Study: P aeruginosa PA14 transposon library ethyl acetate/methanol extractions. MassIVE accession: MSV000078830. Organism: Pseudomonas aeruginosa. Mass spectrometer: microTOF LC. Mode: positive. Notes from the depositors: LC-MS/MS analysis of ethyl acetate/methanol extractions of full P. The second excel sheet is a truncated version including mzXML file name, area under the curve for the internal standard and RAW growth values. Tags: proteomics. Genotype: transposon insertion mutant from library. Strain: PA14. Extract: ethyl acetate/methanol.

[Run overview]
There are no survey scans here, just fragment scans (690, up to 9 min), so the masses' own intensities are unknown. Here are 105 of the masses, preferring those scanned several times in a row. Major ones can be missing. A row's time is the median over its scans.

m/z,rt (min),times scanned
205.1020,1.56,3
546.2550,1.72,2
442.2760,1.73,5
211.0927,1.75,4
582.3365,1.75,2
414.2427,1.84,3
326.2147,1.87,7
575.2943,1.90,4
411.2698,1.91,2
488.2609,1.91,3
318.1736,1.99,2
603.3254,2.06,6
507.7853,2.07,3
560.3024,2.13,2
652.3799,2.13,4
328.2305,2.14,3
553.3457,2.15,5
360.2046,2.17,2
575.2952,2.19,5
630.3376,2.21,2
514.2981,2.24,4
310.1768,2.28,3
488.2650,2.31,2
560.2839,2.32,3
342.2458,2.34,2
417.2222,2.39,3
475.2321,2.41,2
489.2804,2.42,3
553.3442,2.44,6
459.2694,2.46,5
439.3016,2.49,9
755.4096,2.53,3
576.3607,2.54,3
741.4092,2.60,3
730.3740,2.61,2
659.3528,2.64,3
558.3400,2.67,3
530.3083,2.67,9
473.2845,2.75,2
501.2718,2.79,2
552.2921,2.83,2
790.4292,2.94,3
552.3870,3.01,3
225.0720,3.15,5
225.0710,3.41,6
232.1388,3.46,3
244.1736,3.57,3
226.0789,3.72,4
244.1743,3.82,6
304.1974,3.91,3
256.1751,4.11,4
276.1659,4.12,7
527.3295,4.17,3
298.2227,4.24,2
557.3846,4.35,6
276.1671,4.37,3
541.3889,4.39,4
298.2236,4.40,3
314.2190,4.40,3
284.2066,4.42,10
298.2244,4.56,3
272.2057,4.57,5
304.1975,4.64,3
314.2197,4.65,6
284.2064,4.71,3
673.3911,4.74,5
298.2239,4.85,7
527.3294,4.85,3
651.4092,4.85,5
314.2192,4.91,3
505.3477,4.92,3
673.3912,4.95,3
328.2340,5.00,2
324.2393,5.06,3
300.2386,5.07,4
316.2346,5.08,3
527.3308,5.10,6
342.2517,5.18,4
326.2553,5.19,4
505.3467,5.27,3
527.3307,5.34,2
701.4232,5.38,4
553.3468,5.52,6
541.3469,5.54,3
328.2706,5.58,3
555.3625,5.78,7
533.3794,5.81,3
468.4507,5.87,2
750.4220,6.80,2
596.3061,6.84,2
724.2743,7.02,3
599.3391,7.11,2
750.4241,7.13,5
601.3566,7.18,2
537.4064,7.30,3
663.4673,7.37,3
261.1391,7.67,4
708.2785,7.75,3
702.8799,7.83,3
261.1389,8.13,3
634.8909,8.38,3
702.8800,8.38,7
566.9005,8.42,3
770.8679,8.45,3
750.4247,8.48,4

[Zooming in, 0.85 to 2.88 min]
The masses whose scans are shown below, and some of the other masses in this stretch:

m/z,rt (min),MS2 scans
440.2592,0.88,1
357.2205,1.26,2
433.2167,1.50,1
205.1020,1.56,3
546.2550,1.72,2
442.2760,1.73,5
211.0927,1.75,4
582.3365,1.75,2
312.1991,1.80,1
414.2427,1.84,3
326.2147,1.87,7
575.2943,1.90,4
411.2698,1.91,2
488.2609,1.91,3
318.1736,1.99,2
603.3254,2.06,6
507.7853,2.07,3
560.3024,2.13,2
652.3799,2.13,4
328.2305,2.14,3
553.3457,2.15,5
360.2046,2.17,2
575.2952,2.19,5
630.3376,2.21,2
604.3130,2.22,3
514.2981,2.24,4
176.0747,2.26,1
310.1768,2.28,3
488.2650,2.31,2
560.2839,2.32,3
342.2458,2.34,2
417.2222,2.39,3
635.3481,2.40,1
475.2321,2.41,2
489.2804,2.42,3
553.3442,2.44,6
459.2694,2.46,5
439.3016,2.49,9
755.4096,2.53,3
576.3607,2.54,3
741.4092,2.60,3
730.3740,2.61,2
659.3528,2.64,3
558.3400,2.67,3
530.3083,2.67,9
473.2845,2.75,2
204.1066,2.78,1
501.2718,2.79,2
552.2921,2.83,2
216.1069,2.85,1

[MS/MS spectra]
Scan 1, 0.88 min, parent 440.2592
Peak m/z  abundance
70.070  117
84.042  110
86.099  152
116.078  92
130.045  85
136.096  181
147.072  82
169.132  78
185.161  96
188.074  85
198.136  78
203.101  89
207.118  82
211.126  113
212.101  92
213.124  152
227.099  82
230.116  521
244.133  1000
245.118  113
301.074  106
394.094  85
Ion formula probably C25H34N3O4+. The call may need more than this one scan. Estimated probability 0.56.
Peak assignments: m/z 136.096 C5H14NO3+; m/z 169.132 C9H17N2O+; m/z 203.101 C8H15N2O4+; m/z 207.118 C16H15+; m/z 212.101 C9H14N3O3+; m/z 213.124 C10H17N2O3+; m/z 230.116 C14H16NO2+; m/z 244.133 C15H18NO2+; m/z 245.118 C15H17O3+
Possible structures for C25H33N3O4 [M+H]+ (probability): COC(=O)C(Cc1ccccc1)NC(=O)C(CC(C)C)NC(=O)C(N)Cc1ccccc1 13%; COC(=O)C(Cc1ccccc1)NC(=O)C(Cc1ccccc1)NC(=O)C(N)CC(C)C (in silico) 3%; none of these 84%

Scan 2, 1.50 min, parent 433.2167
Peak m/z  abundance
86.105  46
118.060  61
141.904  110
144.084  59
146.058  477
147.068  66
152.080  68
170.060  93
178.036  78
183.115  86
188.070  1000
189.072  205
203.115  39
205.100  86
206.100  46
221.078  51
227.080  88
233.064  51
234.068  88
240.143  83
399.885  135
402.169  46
Ion formula probably C26H29N2O4+. This scan alone may not settle the call. Estimated probability 0.69.
Peak assignments: m/z 170.060 C11H8NO+; m/z 183.115 C14H15+; m/z 188.070 C11H10NO2+; m/z 205.100 C16H13+; m/z 227.080 C13H11N2O2+; m/z 402.169 C25H24NO4+

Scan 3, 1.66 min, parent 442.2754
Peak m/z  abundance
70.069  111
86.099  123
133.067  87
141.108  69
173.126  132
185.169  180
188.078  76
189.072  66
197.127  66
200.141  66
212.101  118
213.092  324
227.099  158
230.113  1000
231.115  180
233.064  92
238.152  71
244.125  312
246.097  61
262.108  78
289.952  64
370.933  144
Ion formula probably C25H36N3O4+. The call may need more than this one scan. Estimated probability 0.66.
Peak assignments: m/z 189.072 C15H9+; m/z 197.127 C10H17N2O2+; m/z 212.101 C9H14N3O3+; m/z 213.092 C14H13O2+; m/z 230.113 C9H16N3O4+; m/z 262.108 C14H16NO4+

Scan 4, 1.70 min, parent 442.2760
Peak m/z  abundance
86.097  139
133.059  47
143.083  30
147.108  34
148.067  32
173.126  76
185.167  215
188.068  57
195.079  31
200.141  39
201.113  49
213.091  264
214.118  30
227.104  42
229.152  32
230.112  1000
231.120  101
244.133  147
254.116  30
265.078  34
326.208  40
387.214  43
Ion formula probably C25H36N3O4+. The call may need more than this one scan. Estimated probability 0.68.
Peak assignments: m/z 86.097 C5H12N+; m/z 133.059 C4H9N2O3+; m/z 185.167 C10H21N2O+; m/z 188.068 C6H10N3O4+; m/z 201.113 C10H17O4+; m/z 213.091 C14H13O2+; m/z 227.104 C10H15N2O4+; m/z 230.112 C9H16N3O4+; m/z 244.133 C15H18NO2+

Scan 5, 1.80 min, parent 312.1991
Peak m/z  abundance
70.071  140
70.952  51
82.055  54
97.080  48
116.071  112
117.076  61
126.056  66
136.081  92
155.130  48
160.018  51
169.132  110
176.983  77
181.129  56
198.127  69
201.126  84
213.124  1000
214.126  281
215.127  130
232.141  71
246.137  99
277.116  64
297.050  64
Ion formula probably C20H26NO2+. This scan alone may not settle the call. Some main peaks are unassigned, so the spectrum may be mixed.

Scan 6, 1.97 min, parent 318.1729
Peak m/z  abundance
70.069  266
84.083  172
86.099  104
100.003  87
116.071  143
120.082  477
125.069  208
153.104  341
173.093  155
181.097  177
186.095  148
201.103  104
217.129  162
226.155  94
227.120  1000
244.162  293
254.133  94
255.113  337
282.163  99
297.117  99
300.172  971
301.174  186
Ion formula probably C18H24NO4+. This scan alone may not settle the call. Some main peaks are unassigned, so the spectrum may be mixed.

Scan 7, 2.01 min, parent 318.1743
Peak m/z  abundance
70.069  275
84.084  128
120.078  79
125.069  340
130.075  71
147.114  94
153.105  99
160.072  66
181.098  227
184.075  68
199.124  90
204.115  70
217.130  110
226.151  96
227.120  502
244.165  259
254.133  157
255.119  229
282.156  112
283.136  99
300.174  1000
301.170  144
Ion formula probably C18H24NO4+. This scan alone may not settle the call. Some main peaks are unassigned, so the spectrum may be mixed.

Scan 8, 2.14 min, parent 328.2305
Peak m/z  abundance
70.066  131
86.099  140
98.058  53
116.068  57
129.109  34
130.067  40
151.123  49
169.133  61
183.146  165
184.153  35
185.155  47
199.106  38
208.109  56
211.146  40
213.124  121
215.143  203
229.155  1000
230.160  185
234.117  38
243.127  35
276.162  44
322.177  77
Ion formula probably C21H30NO2+. The call may need more than this one scan. Some main peaks are unassigned, so the spectrum may be mixed.

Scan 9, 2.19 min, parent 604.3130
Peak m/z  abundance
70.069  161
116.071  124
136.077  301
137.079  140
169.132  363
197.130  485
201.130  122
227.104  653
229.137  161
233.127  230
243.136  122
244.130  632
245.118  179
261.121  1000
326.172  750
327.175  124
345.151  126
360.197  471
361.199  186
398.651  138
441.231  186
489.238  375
Ion formula probably C29H43N6O8+. What was isolated is the M+1 isotope of that ion. Estimated probability 0.53.

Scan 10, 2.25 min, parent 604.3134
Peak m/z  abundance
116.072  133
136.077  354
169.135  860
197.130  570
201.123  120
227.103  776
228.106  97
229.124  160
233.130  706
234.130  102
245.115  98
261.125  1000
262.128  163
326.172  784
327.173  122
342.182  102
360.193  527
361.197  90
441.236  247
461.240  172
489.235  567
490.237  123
Ion formula probably C29H43N6O8+. What was isolated is the M+1 isotope of that ion. Estimated probability 0.68.

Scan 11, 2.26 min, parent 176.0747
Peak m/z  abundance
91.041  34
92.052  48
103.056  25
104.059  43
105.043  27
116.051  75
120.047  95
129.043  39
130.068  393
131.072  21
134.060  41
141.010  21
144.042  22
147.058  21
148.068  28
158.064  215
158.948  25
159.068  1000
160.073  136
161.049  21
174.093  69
Probably not a sample metabolite as such: calcium adduct ion, CaC9H14N+. Estimated probability 0.69.

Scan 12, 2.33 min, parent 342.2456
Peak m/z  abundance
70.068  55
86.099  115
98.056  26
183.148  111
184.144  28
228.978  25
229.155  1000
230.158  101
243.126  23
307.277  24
Ion formula probably C22H32NO2+. This scan alone may not settle the call. Some main peaks are unassigned, so the spectrum may be mixed.

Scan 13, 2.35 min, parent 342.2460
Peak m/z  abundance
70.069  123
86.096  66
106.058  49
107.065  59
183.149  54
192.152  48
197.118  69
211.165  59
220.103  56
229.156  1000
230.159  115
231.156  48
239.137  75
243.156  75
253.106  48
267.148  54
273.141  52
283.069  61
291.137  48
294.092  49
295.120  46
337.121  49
Ion formula probably C22H32NO2+. This scan alone may not settle the call. Estimated probability 0.72.
Peak assignments: m/z 86.096 C5H12N+; m/z 229.156 C16H21O+

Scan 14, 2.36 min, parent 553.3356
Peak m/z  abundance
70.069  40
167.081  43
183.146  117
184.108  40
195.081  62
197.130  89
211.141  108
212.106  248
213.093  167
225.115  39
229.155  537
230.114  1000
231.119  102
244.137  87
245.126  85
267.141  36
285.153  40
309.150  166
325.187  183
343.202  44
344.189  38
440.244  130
C26H45N6O7+; most likely C26H44N6O7 as [M+H]+. No structure assigned. Estimated probability 0.76.
Peak assignments: m/z 167.081 C8H11N2O2+; m/z 184.108 C8H14N3O2+; m/z 195.081 C14H11O+; m/z 197.130 C10H17N2O2+; m/z 211.141 C6H19N4O4+; m/z 212.106 C14H14NO+; m/z 229.155 C11H21N2O3+; m/z 230.114 C9H16N3O4+; m/z 309.150 C9H21N6O6+; m/z 325.187 C15H25N4O4+

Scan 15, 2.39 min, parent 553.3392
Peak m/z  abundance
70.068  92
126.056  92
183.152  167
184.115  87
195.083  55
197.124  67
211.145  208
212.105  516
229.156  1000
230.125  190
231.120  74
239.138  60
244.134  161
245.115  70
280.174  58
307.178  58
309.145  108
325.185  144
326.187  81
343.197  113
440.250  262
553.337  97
C26H45N6O7+; most likely C26H44N6O7 as [M+H]+. No structure assigned. This scan alone may not settle the call. Estimated probability 0.77.
Peak assignments: m/z 126.056 C6H8NO2+; m/z 197.124 C5H17N4O4+; m/z 211.145 C11H19N2O2+; m/z 229.156 C11H21N2O3+; m/z 230.125 C8H16N5O3+; m/z 244.134 C15H18NO2+; m/z 309.145 C15H21N2O5+; m/z 553.337 C26H45N6O7+ (precursor)

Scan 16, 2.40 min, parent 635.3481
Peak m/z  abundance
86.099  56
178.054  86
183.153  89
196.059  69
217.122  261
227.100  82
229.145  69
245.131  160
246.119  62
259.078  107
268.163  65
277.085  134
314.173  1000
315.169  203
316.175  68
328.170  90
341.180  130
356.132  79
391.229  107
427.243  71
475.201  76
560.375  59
Ion formula probably C30H47N6O9+. This scan alone may not settle the call. Estimated probability 0.58.
Peak assignments: m/z 196.059 C9H10NO4+; m/z 245.131 C19H17+; m/z 246.119 C8H16N5O4+; m/z 475.201 C25H31O9+

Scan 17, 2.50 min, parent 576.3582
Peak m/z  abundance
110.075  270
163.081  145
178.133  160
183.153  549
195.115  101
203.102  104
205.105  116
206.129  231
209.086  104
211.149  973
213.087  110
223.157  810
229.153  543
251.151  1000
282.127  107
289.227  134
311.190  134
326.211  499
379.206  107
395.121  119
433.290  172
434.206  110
C28H46N7O6+; most likely C28H45N7O6 as [M+H]+. No structure assigned. This scan alone may not settle the call. Estimated probability 0.82.
Peak assignments: m/z 163.081 C4H11N4O3+; m/z 178.133 C10H16N3+; m/z 195.115 C15H15+; m/z 206.129 C11H16N3O+; m/z 229.153 C11H21N2O3+; m/z 311.190 C11H27N4O6+; m/z 379.206 C17H27N6O4+; m/z 434.206 C20H28N5O6+

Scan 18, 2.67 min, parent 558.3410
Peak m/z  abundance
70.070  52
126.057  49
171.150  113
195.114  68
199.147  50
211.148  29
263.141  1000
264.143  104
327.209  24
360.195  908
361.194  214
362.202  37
Ion formula probably C28H44N7O5+. This ion alone may not settle the call. Estimated probability 0.73.
Peak assignments: m/z 171.150 C9H19N2O+; m/z 195.114 C10H15N2O2+; m/z 199.147 C15H19+; m/z 361.194 C17H25N6O3+

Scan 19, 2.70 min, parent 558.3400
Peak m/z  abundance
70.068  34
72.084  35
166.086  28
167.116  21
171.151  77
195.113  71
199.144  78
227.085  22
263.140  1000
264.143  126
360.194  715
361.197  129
Ion formula probably C28H44N7O5+. This ion alone may not settle the call. Estimated probability 0.82.
Peak assignments: m/z 171.151 C9H19N2O+; m/z 195.113 C10H15N2O2+; m/z 199.144 C10H19N2O2+; m/z 360.194 C19H26N3O4+

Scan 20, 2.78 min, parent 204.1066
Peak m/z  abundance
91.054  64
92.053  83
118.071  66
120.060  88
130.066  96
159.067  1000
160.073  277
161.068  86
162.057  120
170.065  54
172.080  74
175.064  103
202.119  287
Probably not a sample metabolite as such: calcium adduct ion, CaC9H19NNa+. Estimated probability 0.65.

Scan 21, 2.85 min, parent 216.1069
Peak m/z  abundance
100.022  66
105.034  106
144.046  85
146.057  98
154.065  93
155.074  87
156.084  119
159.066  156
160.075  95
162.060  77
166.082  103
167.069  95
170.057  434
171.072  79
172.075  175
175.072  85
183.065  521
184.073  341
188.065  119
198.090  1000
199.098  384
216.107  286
Probably not a sample metabolite as such: calcium adduct ion, CaC12H18N+. This scan alone may not settle the call. Estimated probability 0.59.

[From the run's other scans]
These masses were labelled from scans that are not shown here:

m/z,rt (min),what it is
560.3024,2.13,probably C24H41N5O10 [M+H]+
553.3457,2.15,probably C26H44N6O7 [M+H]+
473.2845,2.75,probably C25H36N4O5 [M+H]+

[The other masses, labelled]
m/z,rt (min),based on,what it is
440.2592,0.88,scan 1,tentatively C25H34N3O4+
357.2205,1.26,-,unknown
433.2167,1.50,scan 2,tentatively C26H29N2O4+
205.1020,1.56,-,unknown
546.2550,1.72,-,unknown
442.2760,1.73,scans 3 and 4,tentatively C25H36N3O4+
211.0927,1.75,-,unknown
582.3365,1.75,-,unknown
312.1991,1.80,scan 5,tentatively C20H26NO2+ (the spectrum may be mixed)
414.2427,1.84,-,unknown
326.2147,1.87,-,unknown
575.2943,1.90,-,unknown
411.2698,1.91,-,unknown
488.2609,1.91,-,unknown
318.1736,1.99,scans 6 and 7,tentatively C18H24NO4+ (the spectrum may be mixed)
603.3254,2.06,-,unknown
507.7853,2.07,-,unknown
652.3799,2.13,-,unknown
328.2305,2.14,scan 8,tentatively C21H30NO2+ (the spectrum may be mixed)
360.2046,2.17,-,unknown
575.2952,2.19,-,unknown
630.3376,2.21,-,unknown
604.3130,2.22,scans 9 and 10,perhaps an isotope peak of C29H43N6O8+
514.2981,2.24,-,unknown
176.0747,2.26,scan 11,probably a calcium adduct ion
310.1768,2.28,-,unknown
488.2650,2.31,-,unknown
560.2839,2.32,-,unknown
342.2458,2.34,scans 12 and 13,tentatively C22H32NO2+ (the spectrum may be mixed)
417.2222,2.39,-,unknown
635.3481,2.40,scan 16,tentatively C30H47N6O9+
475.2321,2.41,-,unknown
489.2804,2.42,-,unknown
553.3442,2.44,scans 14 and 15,probably C26H44N6O7 [M+H]+
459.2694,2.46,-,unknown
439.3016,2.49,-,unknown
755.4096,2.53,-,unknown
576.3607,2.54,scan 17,probably C28H45N7O6 [M+H]+
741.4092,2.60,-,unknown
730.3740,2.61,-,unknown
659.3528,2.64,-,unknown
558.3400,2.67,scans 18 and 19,tentatively C28H44N7O5+
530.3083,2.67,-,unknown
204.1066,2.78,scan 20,probably a calcium adduct ion
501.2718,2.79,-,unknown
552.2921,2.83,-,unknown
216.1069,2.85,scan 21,probably a calcium adduct ion